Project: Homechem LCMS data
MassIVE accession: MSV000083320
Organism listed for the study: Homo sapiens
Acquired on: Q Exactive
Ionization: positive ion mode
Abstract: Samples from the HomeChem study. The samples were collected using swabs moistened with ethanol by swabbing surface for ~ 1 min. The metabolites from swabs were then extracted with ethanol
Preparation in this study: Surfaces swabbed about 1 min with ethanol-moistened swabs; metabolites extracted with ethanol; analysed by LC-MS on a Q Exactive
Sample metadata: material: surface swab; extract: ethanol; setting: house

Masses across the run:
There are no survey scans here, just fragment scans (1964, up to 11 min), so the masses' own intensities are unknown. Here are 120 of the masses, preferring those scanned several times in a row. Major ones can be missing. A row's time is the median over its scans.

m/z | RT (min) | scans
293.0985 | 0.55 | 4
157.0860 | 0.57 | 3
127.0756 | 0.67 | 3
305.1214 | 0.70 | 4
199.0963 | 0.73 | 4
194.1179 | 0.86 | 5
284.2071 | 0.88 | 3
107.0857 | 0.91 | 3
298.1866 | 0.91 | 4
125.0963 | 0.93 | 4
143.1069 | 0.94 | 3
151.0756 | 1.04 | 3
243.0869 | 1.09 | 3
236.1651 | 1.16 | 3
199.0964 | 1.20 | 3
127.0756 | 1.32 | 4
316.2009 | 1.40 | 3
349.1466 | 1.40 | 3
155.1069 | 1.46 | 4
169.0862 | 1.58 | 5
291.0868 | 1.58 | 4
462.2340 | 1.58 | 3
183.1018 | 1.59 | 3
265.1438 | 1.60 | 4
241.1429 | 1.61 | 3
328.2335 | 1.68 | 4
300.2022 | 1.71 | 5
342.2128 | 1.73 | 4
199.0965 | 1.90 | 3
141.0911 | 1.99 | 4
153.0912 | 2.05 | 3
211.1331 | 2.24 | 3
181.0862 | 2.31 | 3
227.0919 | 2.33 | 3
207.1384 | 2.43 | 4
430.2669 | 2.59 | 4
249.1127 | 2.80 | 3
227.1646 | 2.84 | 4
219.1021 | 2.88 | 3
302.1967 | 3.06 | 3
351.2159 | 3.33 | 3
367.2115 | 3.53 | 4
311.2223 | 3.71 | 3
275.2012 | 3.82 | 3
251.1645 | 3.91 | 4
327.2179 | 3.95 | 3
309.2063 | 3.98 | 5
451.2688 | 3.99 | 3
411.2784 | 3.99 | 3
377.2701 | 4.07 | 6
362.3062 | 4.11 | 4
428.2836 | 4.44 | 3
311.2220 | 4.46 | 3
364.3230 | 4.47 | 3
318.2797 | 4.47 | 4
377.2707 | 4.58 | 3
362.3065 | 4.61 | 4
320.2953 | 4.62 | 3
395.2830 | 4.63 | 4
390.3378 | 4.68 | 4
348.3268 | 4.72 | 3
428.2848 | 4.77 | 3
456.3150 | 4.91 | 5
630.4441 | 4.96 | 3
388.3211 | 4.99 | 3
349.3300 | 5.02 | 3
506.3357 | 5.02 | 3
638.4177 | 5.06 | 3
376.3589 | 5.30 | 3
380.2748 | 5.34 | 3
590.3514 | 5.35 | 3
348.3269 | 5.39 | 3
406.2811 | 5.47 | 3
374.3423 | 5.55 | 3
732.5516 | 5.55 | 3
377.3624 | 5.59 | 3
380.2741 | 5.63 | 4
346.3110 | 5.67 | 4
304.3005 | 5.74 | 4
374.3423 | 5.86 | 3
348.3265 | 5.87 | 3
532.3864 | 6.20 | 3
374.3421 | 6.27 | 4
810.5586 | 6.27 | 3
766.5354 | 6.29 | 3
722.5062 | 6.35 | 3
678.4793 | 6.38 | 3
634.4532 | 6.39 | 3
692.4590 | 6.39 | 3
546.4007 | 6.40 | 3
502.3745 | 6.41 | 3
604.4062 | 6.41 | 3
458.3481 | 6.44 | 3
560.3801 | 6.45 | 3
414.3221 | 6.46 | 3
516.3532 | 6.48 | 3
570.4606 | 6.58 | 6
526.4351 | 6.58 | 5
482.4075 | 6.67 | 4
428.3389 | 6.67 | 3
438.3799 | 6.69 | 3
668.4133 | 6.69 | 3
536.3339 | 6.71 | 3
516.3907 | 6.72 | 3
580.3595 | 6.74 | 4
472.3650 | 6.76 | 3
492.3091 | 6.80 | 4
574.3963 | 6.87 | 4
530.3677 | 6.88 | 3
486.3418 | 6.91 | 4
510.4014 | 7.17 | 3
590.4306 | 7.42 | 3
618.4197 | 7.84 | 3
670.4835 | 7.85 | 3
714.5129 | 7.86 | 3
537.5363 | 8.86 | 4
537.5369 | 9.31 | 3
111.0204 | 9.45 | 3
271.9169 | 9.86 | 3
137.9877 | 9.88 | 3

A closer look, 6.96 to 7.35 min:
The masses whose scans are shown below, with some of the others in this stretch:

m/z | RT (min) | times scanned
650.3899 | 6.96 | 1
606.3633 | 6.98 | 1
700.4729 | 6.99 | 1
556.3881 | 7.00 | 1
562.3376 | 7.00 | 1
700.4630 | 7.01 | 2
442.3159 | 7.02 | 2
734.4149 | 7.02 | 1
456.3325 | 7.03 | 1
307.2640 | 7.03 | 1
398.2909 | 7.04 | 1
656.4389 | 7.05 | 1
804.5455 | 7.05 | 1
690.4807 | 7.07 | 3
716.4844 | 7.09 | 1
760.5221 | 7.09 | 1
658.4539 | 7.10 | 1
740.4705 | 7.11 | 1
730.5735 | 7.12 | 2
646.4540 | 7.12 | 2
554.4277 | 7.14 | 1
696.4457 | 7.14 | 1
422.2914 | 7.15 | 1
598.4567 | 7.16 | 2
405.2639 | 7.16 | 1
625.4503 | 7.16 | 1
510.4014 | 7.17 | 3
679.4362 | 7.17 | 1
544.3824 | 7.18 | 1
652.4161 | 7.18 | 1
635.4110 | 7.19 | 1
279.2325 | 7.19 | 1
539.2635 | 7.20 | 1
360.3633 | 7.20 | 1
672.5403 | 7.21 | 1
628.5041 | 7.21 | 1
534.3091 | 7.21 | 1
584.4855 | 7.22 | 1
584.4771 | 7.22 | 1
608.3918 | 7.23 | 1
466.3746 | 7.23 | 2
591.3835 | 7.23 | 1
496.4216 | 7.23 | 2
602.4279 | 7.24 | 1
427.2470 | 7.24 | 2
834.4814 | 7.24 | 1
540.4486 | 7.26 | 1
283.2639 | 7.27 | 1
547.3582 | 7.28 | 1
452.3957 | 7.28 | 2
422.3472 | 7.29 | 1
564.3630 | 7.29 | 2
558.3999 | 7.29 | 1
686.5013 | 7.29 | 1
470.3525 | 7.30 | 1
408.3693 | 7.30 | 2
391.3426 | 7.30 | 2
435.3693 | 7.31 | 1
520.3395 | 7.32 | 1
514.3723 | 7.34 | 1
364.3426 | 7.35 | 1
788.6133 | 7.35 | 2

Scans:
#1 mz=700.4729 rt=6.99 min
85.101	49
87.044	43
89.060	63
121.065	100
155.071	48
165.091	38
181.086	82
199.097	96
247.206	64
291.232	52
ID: Small ions: 155.071 C8H11O3+, 121.065 C8H9O+, 89.060 C4H9O2+, 87.044 C4H7O2+, 85.101 C6H13+.

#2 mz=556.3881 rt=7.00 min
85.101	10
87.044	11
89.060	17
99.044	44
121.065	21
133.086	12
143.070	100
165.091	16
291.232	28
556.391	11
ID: Small ions: 143.070 C7H11O3+, 133.086 C6H13O3+, 121.065 C8H9O+, 99.044 C5H7O2+, 89.060 C4H9O2+, 87.044 C4H7O2+, 85.101 C6H13+.

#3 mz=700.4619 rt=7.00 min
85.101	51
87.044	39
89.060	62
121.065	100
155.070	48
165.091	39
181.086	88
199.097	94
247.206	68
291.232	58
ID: Small ions: 155.070 C8H11O3+, 121.065 C8H9O+, 89.060 C4H9O2+, 87.044 C4H7O2+, 85.101 C6H13+. Tentative formulas, best first: C37H66NO11+ 0.28.

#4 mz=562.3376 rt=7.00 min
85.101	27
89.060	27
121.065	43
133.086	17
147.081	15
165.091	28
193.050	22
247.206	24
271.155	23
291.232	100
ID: Tentative composition C31H48NO8+. Estimated probability 0.87.
Fragment ions:
m/z 291.232 C19H31O2+
m/z 271.155 C14H23O5+
m/z 247.206 C17H27O+
m/z 193.050 C10H9O4+
m/z 165.091 C10H13O2+
m/z 147.081 C10H11O+
m/z 121.065 C8H9O+
m/z 85.101 C6H13+

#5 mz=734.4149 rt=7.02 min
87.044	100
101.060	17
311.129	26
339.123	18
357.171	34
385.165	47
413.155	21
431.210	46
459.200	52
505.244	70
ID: Small ions: 101.060 C5H9O2+, 87.044 C4H7O2+. Tentative formulas, best first: C39H60NO12+ 0.09.

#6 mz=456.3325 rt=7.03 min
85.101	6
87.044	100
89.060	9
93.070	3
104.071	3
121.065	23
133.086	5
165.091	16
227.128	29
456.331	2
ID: Formula only (level 4): ion C25H46NO6+; adduct uncertain.
Fragment ions:
m/z 456.331 precursor
m/z 227.128 C12H19O4+
m/z 165.091 C10H13O2+
m/z 121.065 C8H9O+
m/z 87.044 C4H7O2+
m/z 85.101 C6H13+

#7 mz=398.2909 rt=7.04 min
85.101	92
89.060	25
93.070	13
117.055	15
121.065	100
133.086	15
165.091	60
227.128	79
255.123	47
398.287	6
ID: The ion is C22H40NO5+. Estimated probability 1.00.
Fragment ions:
m/z 398.287 precursor
m/z 255.123 C13H19O5+
m/z 227.128 C12H19O4+
m/z 165.091 C10H13O2+
m/z 121.065 C8H9O+
m/z 117.055 C5H9O3+
m/z 93.070 C7H9+
m/z 85.101 C6H13+

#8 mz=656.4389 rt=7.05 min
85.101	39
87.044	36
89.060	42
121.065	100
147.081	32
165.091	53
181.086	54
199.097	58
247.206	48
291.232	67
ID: Tentative formulas, best first: C35H62NO10+ 0.77. The first would be C35H58O10 as [M+NH4]+. If C35H62NO10+: fragments: 291.232 C19H31O2+, 247.206 C17H27O+, 199.097 C10H15O4+, 181.086 C10H13O3+, 165.091 C10H13O2+, 147.081 C10H11O+, 121.065 C8H9O+, 87.044 C4H7O2+, 85.101 C6H13+.

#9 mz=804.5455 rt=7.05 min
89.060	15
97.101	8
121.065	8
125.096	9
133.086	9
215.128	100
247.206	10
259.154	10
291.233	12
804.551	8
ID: Tentative composition C42H78NO13+. Estimated probability 0.54.
Structure candidates for C42H74O13 [M+NH4]+, most likely first:
CCCCCCCCCc1ccc(OCCOCCOCCOCCOCCOCCOCCOCCOCCOC(=O)CCCCCCCC(=O)O)cc1 (in silico) (12%)
something else (88%)
Fragment ions:
m/z 804.551 precursor
m/z 291.233 C19H31O2+
m/z 259.154 C13H23O5+
m/z 247.206 C17H27O+
m/z 215.128 C11H19O4+
m/z 133.086 C6H13O3+
m/z 125.096 C8H13O+
m/z 121.065 C8H9O+
m/z 97.101 C7H13+
m/z 89.060 C4H9O2+

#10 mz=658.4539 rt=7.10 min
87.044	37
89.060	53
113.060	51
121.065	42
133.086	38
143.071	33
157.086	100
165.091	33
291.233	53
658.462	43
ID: Tentative formulas, best first: C35H64NO10+ 0.74. If C35H64NO10+: peaks explained: 291.233 C19H31O2+, 165.091 C10H13O2+, 157.086 C8H13O3+, 143.071 C7H11O3+, 121.065 C8H9O+, 113.060 C6H9O2+, 87.044 C4H7O2+.

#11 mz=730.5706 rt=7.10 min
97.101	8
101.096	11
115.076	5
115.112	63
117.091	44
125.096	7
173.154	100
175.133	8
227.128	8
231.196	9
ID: Ion C37H80NO12+, likely [M+NH4]+ of C37H76O12; structure open. Estimated probability 0.89. Likely class: Organooxygen compounds.
Structure candidates for C37H76O12 [M+NH4]+, most likely first:
CCCCOCC(C)OCC(C)OCC(C)OCC(C)OCC(C)OCC(C)OCC(C)OCC(C)OCC(C)OCC(C)OCC(C)O (38%)
CCCCOC(C)COC(C)COC(C)COC(C)COC(C)COC(C)COC(C)COC(C)COC(C)COC(C)COC(C)CO (13%)
CCCCOCCCOCCCOCCCOCCCOCCCOCCCOCCCOCCCOCCCOCCCOCCCO (3%)
something else (46%)
Fragment ions:
m/z 231.196 C13H27O3+
m/z 227.128 C12H19O4+
m/z 175.133 C9H19O3+
m/z 173.154 C10H21O2+
m/z 125.096 C8H13O+
m/z 117.091 C6H13O2+
m/z 115.112 C7H15O+
m/z 115.076 C6H11O2+
m/z 101.096 C6H13O+
m/z 97.101 C7H13+

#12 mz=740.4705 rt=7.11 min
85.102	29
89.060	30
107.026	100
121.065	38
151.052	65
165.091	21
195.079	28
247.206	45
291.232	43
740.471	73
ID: Small ions: 121.065 C8H9O+, 89.060 C4H9O2+, 85.102 C6H13+. Tentative formulas, best first: C36H71NO12P+ 0.15.

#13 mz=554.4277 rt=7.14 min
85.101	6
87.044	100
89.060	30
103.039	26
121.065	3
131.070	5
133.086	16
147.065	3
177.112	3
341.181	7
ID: Ion C28H60NO9+, likely [M+NH4]+ of C28H56O9; structure open. Estimated probability 0.96. Likely class: Carboxylic acids and derivatives.
Structure candidates for C28H56O9 [M+NH4]+, most likely first:
CCCCCCCCCCCCOCCOCCOCCOCCOCCOCCOCCOC(C)=O (51%)
something else (49%)
Fragment ions:
m/z 341.181 C14H29O9+
m/z 133.086 C6H13O3+
m/z 131.070 C6H11O3+
m/z 103.039 C4H7O3+
m/z 89.060 C4H9O2+
m/z 87.044 C4H7O2+
m/z 85.101 C6H13+

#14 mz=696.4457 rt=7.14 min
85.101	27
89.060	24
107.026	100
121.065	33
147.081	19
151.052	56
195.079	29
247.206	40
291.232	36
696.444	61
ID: Tentative formulas, best first: C34H67NO11P+ 0.66. If C34H67NO11P+: fragments: 291.232 C19H31O2+, 247.206 C17H27O+, 195.079 C7H16O4P+, 151.052 C5H12O3P+, 147.081 C10H11O+, 121.065 C8H9O+, 89.060 C4H9O2+, 85.101 C6H13+.

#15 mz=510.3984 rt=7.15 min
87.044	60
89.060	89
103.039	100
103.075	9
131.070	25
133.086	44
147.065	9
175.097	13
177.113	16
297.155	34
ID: Ion C26H56NO8+, likely [M+NH4]+ of C26H52O8; structure open. Estimated probability 0.92.
Structure candidates for C26H52O8 [M+NH4]+, most likely first:
CCCCCCCCCCCCCCOCCOCCOCCOCCOCCOCC(=O)O (13%)
something else (87%)
Fragment ions:
m/z 297.155 C12H25O8+
m/z 177.113 C8H17O4+
m/z 175.097 C8H15O4+
m/z 147.065 C6H11O4+
m/z 133.086 C6H13O3+
m/z 131.070 C6H11O3+
m/z 103.075 C5H11O2+
m/z 103.039 C4H7O3+
m/z 89.060 C4H9O2+
m/z 87.044 C4H7O2+

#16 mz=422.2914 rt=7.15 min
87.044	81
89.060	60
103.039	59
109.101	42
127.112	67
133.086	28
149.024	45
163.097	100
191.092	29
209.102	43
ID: Tentative composition C24H40NO5+. Estimated probability 0.77.
Fragment ions:
m/z 191.092 C8H15O5+
m/z 163.097 C7H15O4+
m/z 149.024 C8H5O3+
m/z 127.112 C8H15O+
m/z 109.101 C8H13+
m/z 103.039 C4H7O3+
m/z 87.044 C4H7O2+

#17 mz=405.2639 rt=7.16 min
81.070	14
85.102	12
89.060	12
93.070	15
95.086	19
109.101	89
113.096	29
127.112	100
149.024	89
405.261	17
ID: Ion C24H37O5+, likely [M+H]+ of C24H36O5; structure open. Estimated probability 0.94. Likely class: Benzene and substituted derivatives.
Fragment ions:
m/z 405.261 precursor
m/z 149.024 C8H5O3+
m/z 127.112 C8H15O+
m/z 113.096 C7H13O+
m/z 109.101 C8H13+
m/z 95.086 C7H11+
m/z 93.070 C7H9+
m/z 85.102 C6H13+
m/z 81.070 C6H9+

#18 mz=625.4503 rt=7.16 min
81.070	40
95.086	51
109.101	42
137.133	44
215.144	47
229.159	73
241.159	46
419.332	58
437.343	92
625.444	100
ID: Tentative composition C39H61O6+. A better scan would help confirm this. Estimated probability 0.57.
Fragment ions:
m/z 625.444 precursor
m/z 437.343 C30H45O2+
m/z 419.332 C30H43O+
m/z 241.159 C17H21O+
m/z 229.159 C16H21O+
m/z 215.144 C15H19O+
m/z 137.133 C10H17+
m/z 109.101 C8H13+
m/z 95.086 C7H11+
m/z 81.070 C6H9+

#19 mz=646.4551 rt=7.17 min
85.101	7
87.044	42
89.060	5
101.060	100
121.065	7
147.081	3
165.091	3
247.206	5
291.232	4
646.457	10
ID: Small ions: 121.065 C8H9O+, 101.060 C5H9O2+, 87.044 C4H7O2+, 85.101 C6H13+. Tentative formulas, best first: C34H64NO10+ 0.39.

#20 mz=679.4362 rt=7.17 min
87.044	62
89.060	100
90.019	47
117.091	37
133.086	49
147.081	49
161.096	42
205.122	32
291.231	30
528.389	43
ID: Small ions: 133.086 C6H13O3+, 117.091 C6H13O2+, 89.060 C4H9O2+, 87.044 C4H7O2+.

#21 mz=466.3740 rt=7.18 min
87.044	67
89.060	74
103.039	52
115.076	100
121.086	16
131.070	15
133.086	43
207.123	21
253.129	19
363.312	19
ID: Ion C24H52NO7+, likely [M+NH4]+ of C24H48O7; structure open. Estimated probability 0.79.
Fragment ions:
m/z 363.312 C20H43O5+
m/z 253.129 C10H21O7+
m/z 207.123 C9H19O5+
m/z 131.070 C6H11O3+
m/z 121.086 C5H13O3+
m/z 115.076 C6H11O2+
m/z 103.039 C4H7O3+
m/z 87.044 C4H7O2+

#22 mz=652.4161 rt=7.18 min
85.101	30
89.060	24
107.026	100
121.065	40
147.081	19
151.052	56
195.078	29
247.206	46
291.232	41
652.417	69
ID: Small ions: 121.065 C8H9O+, 89.060 C4H9O2+, 85.101 C6H13+.

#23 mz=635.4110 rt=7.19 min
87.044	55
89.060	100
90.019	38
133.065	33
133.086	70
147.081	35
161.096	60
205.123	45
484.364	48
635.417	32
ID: Small ions: 133.086 C6H13O3+, 89.060 C4H9O2+, 87.044 C4H7O2+. Tentative formulas, best first: C31H59N2O11+ 0.09.

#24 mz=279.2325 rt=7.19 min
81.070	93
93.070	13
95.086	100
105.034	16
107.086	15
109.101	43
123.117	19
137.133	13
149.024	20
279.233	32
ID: [M+H]+ of C18H30O2. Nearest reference: FA 18:3; the fit is partial. The chain is known only by its carbons and double bonds. Belongs to fatty acid.
Fragment ions:
m/z 279.233 precursor
m/z 137.133 C10H17+
m/z 123.117 C9H15+
m/z 109.101 C8H13+
m/z 107.086 C8H11+
m/z 95.086 C7H11+
m/z 93.070 C7H9+
m/z 81.070 C6H9+

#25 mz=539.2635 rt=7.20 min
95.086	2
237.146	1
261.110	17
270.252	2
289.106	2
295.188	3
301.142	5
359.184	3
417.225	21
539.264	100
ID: Ion C29H40NaO8+, likely [M+Na]+ of C29H40O8; structure open. Estimated probability 0.95.
Fragment ions:
m/z 539.264 precursor
m/z 417.225 C22H34NaO6+
m/z 359.184 C19H28NaO5+
m/z 301.142 C16H22NaO4+
m/z 295.188 C15H28NaO4+
m/z 289.106 C14H18NaO5+
m/z 261.110 C13H18NaO4+
m/z 237.146 C12H22NaO3+
m/z 95.086 C7H11+

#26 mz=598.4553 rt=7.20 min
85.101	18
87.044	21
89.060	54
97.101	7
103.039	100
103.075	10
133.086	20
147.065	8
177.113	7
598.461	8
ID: Tentatively CCCCCCCCCCCCCCOCCOCCOCCOCCOCCOCCOCCOCC(=O)O or a related isomer (C30H60O10, [M+NH4]+). Estimated probability 0.60.
Fragment ions:
m/z 177.113 C8H17O4+
m/z 147.065 C6H11O4+
m/z 133.086 C6H13O3+
m/z 103.075 C5H11O2+
m/z 103.039 C4H7O3+
m/z 97.101 C7H13+
m/z 89.060 C4H9O2+
m/z 87.044 C4H7O2+
m/z 85.101 C6H13+

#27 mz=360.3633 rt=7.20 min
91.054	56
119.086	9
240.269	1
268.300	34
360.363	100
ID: [M]+ of C25H46N: Cetalkonium, CCCCCCCCCCCCCCCC[N+](C)(C)Cc1ccccc1, or an isomer much like it. Estimated probability 0.97. Likely class: Benzene and substituted derivatives.
Fragment ions:
m/z 360.363 precursor
m/z 268.300 C18H38N+
m/z 119.086 C9H11+
m/z 91.054 C7H7+

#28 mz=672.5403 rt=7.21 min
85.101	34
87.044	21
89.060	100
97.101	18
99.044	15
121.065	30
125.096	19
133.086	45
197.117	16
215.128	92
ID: Tentative composition C38H74NO8+. The call may need more than this one scan. Estimated probability 0.59.
Structure candidates for C38H70O8 [M+NH4]+, most likely first:
CCCCCCCCCCCCCCCCCCc1ccc(OCCOCCOCCOCCOCCOCCOCCO)cc1 (12%)
something else (88%)
Fragment ions:
m/z 215.128 C11H19O4+
m/z 197.117 C11H17O3+
m/z 125.096 C8H13O+
m/z 121.065 C8H9O+
m/z 99.044 C5H7O2+
m/z 97.101 C7H13+
m/z 87.044 C4H7O2+
m/z 85.101 C6H13+

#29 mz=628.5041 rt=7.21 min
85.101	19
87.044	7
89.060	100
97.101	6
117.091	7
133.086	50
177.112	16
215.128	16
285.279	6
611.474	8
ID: Tentatively CCCCCCCCCCCCCCOCCOCCOCCOCCOCCOCCOCCOCCOCCO or a related isomer (C32H66O10, [M+NH4]+). Estimated probability 0.61. Likely class: Organooxygen compounds.
Fragment ions:
m/z 611.474 C32H67O10+
m/z 285.279 C18H37O2+
m/z 215.128 C11H19O4+
m/z 177.112 C8H17O4+
m/z 133.086 C6H13O3+
m/z 117.091 C6H13O2+
m/z 97.101 C7H13+
m/z 89.060 C4H9O2+
m/z 87.044 C4H7O2+
m/z 85.101 C6H13+

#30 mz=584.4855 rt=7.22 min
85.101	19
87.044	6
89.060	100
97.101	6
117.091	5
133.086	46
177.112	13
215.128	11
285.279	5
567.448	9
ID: Small ions: 133.086 C6H13O3+, 117.091 C6H13O2+, 97.101 C7H13+, 89.060 C4H9O2+, 87.044 C4H7O2+, 85.101 C6H13+.

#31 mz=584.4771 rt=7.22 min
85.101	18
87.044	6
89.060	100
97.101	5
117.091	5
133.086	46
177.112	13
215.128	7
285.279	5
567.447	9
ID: Tentatively CCCCCCCCCCCCCCOCCOCCOCCOCCOCCOCCOCCOCCO or a related isomer (C30H62O9, [M+NH4]+). Estimated probability 0.65. Likely class: Organooxygen compounds.
Fragment ions:
m/z 567.447 C30H63O9+
m/z 285.279 C18H37O2+
m/z 215.128 C11H19O4+
m/z 177.112 C8H17O4+
m/z 133.086 C6H13O3+
m/z 117.091 C6H13O2+
m/z 97.101 C7H13+
m/z 89.060 C4H9O2+
m/z 87.044 C4H7O2+
m/z 85.101 C6H13+

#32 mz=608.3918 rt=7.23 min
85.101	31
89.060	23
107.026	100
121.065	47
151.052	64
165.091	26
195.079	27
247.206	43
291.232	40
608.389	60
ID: Small ions: 121.065 C8H9O+, 89.060 C4H9O2+, 85.101 C6H13+. Tentative formulas, best first: C30H59NO9P+ 0.40.

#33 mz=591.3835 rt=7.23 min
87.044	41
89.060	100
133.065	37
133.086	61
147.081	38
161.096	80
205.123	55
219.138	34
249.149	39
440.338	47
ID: Small ions: 133.086 C6H13O3+, 89.060 C4H9O2+, 87.044 C4H7O2+.

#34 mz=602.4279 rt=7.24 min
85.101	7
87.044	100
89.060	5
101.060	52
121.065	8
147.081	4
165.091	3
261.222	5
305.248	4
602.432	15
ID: Ion C32H60NO9+, likely [M+NH4]+ of C32H56O9; structure open. Estimated probability 0.96. Likely class: Phenol ethers.
Fragment ions:
m/z 602.432 precursor
m/z 305.248 C20H33O2+
m/z 261.222 C18H29O+
m/z 121.065 C8H9O+
m/z 101.060 C5H9O2+
m/z 87.044 C4H7O2+
m/z 85.101 C6H13+

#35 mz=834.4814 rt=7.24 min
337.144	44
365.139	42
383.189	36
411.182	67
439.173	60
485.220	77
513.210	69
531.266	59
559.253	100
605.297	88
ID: Unassigned.

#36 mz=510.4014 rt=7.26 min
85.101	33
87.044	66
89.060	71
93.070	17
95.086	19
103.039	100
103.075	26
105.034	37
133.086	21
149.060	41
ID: Ion C26H56NO8+, likely [M+NH4]+ of C26H52O8; structure open. A better scan would help confirm this. Estimated probability 0.89.
Structure candidates for C26H52O8 [M+NH4]+, most likely first:
CCCCCCCCCCCCCCOCCOCCOCCOCCOCCOCC(=O)O (10%)
something else (90%)
Fragment ions:
m/z 149.060 C9H9O2+
m/z 133.086 C6H13O3+
m/z 105.034 C7H5O+
m/z 103.075 C5H11O2+
m/z 103.039 C4H7O3+
m/z 95.086 C7H11+
m/z 93.070 C7H9+
m/z 89.060 C4H9O2+
m/z 87.044 C4H7O2+
m/z 85.101 C6H13+

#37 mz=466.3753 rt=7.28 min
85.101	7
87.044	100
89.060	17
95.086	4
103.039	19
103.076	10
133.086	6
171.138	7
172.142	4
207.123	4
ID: Ion C24H52NO7+, likely [M+NH4]+ of C24H48O7; structure open. Estimated probability 0.86. Likely class: Carboxylic acids and derivatives.
Fragment ions:
m/z 171.138 C10H19O2+
m/z 103.076 C5H11O2+
m/z 103.039 C4H7O3+
m/z 87.044 C4H7O2+
m/z 85.101 C6H13+

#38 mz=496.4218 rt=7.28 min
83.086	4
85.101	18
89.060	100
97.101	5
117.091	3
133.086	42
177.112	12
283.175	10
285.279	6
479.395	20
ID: Tentatively 3,6,9,12,15,18-Hexaoxadotriacontan-1-ol, CCCCCCCCCCCCCCOCCOCCOCCOCCOCCOCCO or a related isomer (C26H54O7, [M+NH4]+). Estimated probability 0.59. Likely class: Organooxygen compounds.
Fragment ions:
m/z 479.395 C26H55O7+
m/z 283.175 C12H27O7+
m/z 97.101 C7H13+
m/z 85.101 C6H13+

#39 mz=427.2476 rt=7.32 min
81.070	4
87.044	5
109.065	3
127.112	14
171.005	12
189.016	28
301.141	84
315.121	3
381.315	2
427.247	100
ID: Appears at about the same time as scan 17, and the two masses fit one molecule, C24H36O5, as [M+H]+ there and [M+Na]+ here. The ion is then C24H36NaO5+.
Structure candidates for C24H36O5 [M+Na]+, most likely first:
2-O-octanoyl 1-O-octyl benzene-1,2-dicarboxylate, CCCCCCCCOC(=O)c1ccccc1C(=O)OC(=O)CCCCCCC (11%)
CCCCC(CC)COC(=O)c1ccccc1C(=O)OCC(CC)CCC(C)=O (in silico) (6%)
something else (83%)
Fragment ions:
m/z 427.247 precursor
m/z 301.141 C16H22NaO4+
m/z 189.016 C8H6NaO4+
m/z 127.112 C8H15O+
m/z 87.044 C4H7O2+
m/z 81.070 C6H9+

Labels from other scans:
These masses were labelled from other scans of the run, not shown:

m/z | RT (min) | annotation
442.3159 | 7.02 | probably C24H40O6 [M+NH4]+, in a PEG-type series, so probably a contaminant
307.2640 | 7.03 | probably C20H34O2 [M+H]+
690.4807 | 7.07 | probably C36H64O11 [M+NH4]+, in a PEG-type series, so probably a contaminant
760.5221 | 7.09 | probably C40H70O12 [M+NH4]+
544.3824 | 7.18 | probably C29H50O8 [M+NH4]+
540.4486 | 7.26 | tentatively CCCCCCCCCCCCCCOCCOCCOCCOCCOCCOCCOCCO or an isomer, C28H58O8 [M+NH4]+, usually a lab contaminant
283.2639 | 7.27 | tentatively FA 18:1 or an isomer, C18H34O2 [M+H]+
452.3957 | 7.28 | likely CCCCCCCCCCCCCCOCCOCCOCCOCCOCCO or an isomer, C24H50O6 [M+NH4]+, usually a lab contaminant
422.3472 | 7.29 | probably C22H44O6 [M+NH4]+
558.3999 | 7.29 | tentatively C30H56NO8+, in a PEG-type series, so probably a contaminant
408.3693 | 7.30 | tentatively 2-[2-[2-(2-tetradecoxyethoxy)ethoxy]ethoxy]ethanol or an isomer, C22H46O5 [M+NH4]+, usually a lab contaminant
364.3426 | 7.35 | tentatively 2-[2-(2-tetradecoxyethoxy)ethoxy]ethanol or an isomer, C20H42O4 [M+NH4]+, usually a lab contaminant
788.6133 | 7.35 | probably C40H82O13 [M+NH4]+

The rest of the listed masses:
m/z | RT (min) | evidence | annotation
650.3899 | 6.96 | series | likely a PEG-type polymer or detergent, in a series with steps of C2H4O
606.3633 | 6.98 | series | likely a PEG-type polymer or detergent, in a series with steps of C2H4O
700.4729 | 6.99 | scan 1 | unassigned
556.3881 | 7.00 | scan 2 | unassigned
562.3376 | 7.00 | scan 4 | tentatively C31H48NO8+, in a PEG-type series, so probably a contaminant
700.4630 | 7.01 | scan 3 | unassigned
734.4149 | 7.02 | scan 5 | unassigned
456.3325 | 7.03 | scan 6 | C25H46NO6+, in a PEG-type series, so probably a contaminant
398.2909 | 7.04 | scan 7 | C22H40NO5+, in a PEG-type series, so probably a contaminant
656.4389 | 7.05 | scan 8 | unassigned
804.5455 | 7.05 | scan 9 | tentatively C42H78NO13+
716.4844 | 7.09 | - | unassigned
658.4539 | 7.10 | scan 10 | unassigned
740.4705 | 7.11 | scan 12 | unassigned
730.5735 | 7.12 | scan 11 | probably C37H76O12 [M+NH4]+
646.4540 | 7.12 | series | likely a PEG-type polymer or detergent, in a series with steps of C2H4O
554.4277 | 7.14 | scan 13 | probably C28H56O9 [M+NH4]+
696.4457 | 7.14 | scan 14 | unassigned
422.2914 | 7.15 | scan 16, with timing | probably [M+NH4]+ of the molecule that gives 405.2639 (C24H36O5)
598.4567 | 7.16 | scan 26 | tentatively CCCCCCCCCCCCCCOCCOCCOCCOCCOCCOCCOCCOCC(=O)O or an isomer, C30H60O10 [M+NH4]+, usually a lab contaminant
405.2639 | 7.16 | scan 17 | probably C24H36O5 [M+H]+
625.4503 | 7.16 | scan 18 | tentatively C39H61O6+
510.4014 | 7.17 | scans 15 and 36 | probably C26H52O8 [M+NH4]+
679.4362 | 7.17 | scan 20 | unassigned
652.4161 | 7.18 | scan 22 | unassigned
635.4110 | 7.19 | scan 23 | unassigned
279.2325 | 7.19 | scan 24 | tentatively FA 18:3 or an isomer, C18H30O2 [M+H]+
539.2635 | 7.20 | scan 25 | probably C29H40O8 [M+Na]+
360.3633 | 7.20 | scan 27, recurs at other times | Cetalkonium or an isomer, C25H46N [M]+, usually a lab contaminant (perhaps background, or a peak's tail)
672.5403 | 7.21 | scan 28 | tentatively C38H74NO8+
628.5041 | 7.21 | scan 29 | tentatively CCCCCCCCCCCCCCOCCOCCOCCOCCOCCOCCOCCOCCOCCO or an isomer, C32H66O10 [M+NH4]+, usually a lab contaminant
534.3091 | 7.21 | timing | probably [M+NH4]+ of the molecule that gives 539.2635 (C29H40O8)
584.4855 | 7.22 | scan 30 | unassigned
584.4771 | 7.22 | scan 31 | tentatively CCCCCCCCCCCCCCOCCOCCOCCOCCOCCOCCOCCOCCO or an isomer, C30H62O9 [M+NH4]+, usually a lab contaminant
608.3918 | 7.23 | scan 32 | unassigned
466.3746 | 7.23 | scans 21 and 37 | probably C24H48O7 [M+NH4]+
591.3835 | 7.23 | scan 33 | unassigned
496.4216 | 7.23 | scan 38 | tentatively 3,6,9,12,15,18-Hexaoxadotriacontan-1-ol or an isomer, C26H54O7 [M+NH4]+, usually a lab contaminant
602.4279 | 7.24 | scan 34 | probably C32H56O9 [M+NH4]+, in a PEG-type series, so probably a contaminant
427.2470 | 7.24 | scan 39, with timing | probably [M+Na]+ of the molecule that gives 405.2639 (C24H36O5)
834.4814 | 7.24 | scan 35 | unassigned
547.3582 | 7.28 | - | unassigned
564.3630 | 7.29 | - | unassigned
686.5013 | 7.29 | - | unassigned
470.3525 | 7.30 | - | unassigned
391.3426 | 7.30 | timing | probably [M+H]+ of the molecule that gives 408.3693 (C22H46O5), usually a lab contaminant
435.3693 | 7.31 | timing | probably [M+H]+ of the molecule that gives 452.3957 (likely CCCCCCCCCCCCCCOCCOCCOCCOCCOCCO or an isomer), usually a lab contaminant
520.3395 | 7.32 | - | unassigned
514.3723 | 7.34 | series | likely a PEG-type polymer or detergent, in a series with steps of C2H4O

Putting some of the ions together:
- At 7.16 min, 3 masses probably come from one molecule, C24H36O5: 405.2639 [M+H]+, 427.2470 [M+Na]+ and 422.2914 [M+NH4]+.
- At 7.20 min, 2 masses probably come from one molecule, C29H40O8: 539.2635 [M+Na]+ and 534.3091 [M+NH4]+.
- At 7.28 min, 2 masses probably come from one molecule, likely CCCCCCCCCCCCCCOCCOCCOCCOCCOCCO or an isomer (C24H50O6), usually a lab contaminant: 452.3957 [M+NH4]+ and 435.3693 [M+H]+.
- At 7.30 min, 2 masses probably come from one molecule, tentatively 2-[2-[2-(2-tetradecoxyethoxy)ethoxy]ethoxy]ethanol or an isomer (C22H46O5), usually a lab contaminant: 408.3693 [M+NH4]+ and 391.3426 [M+H]+.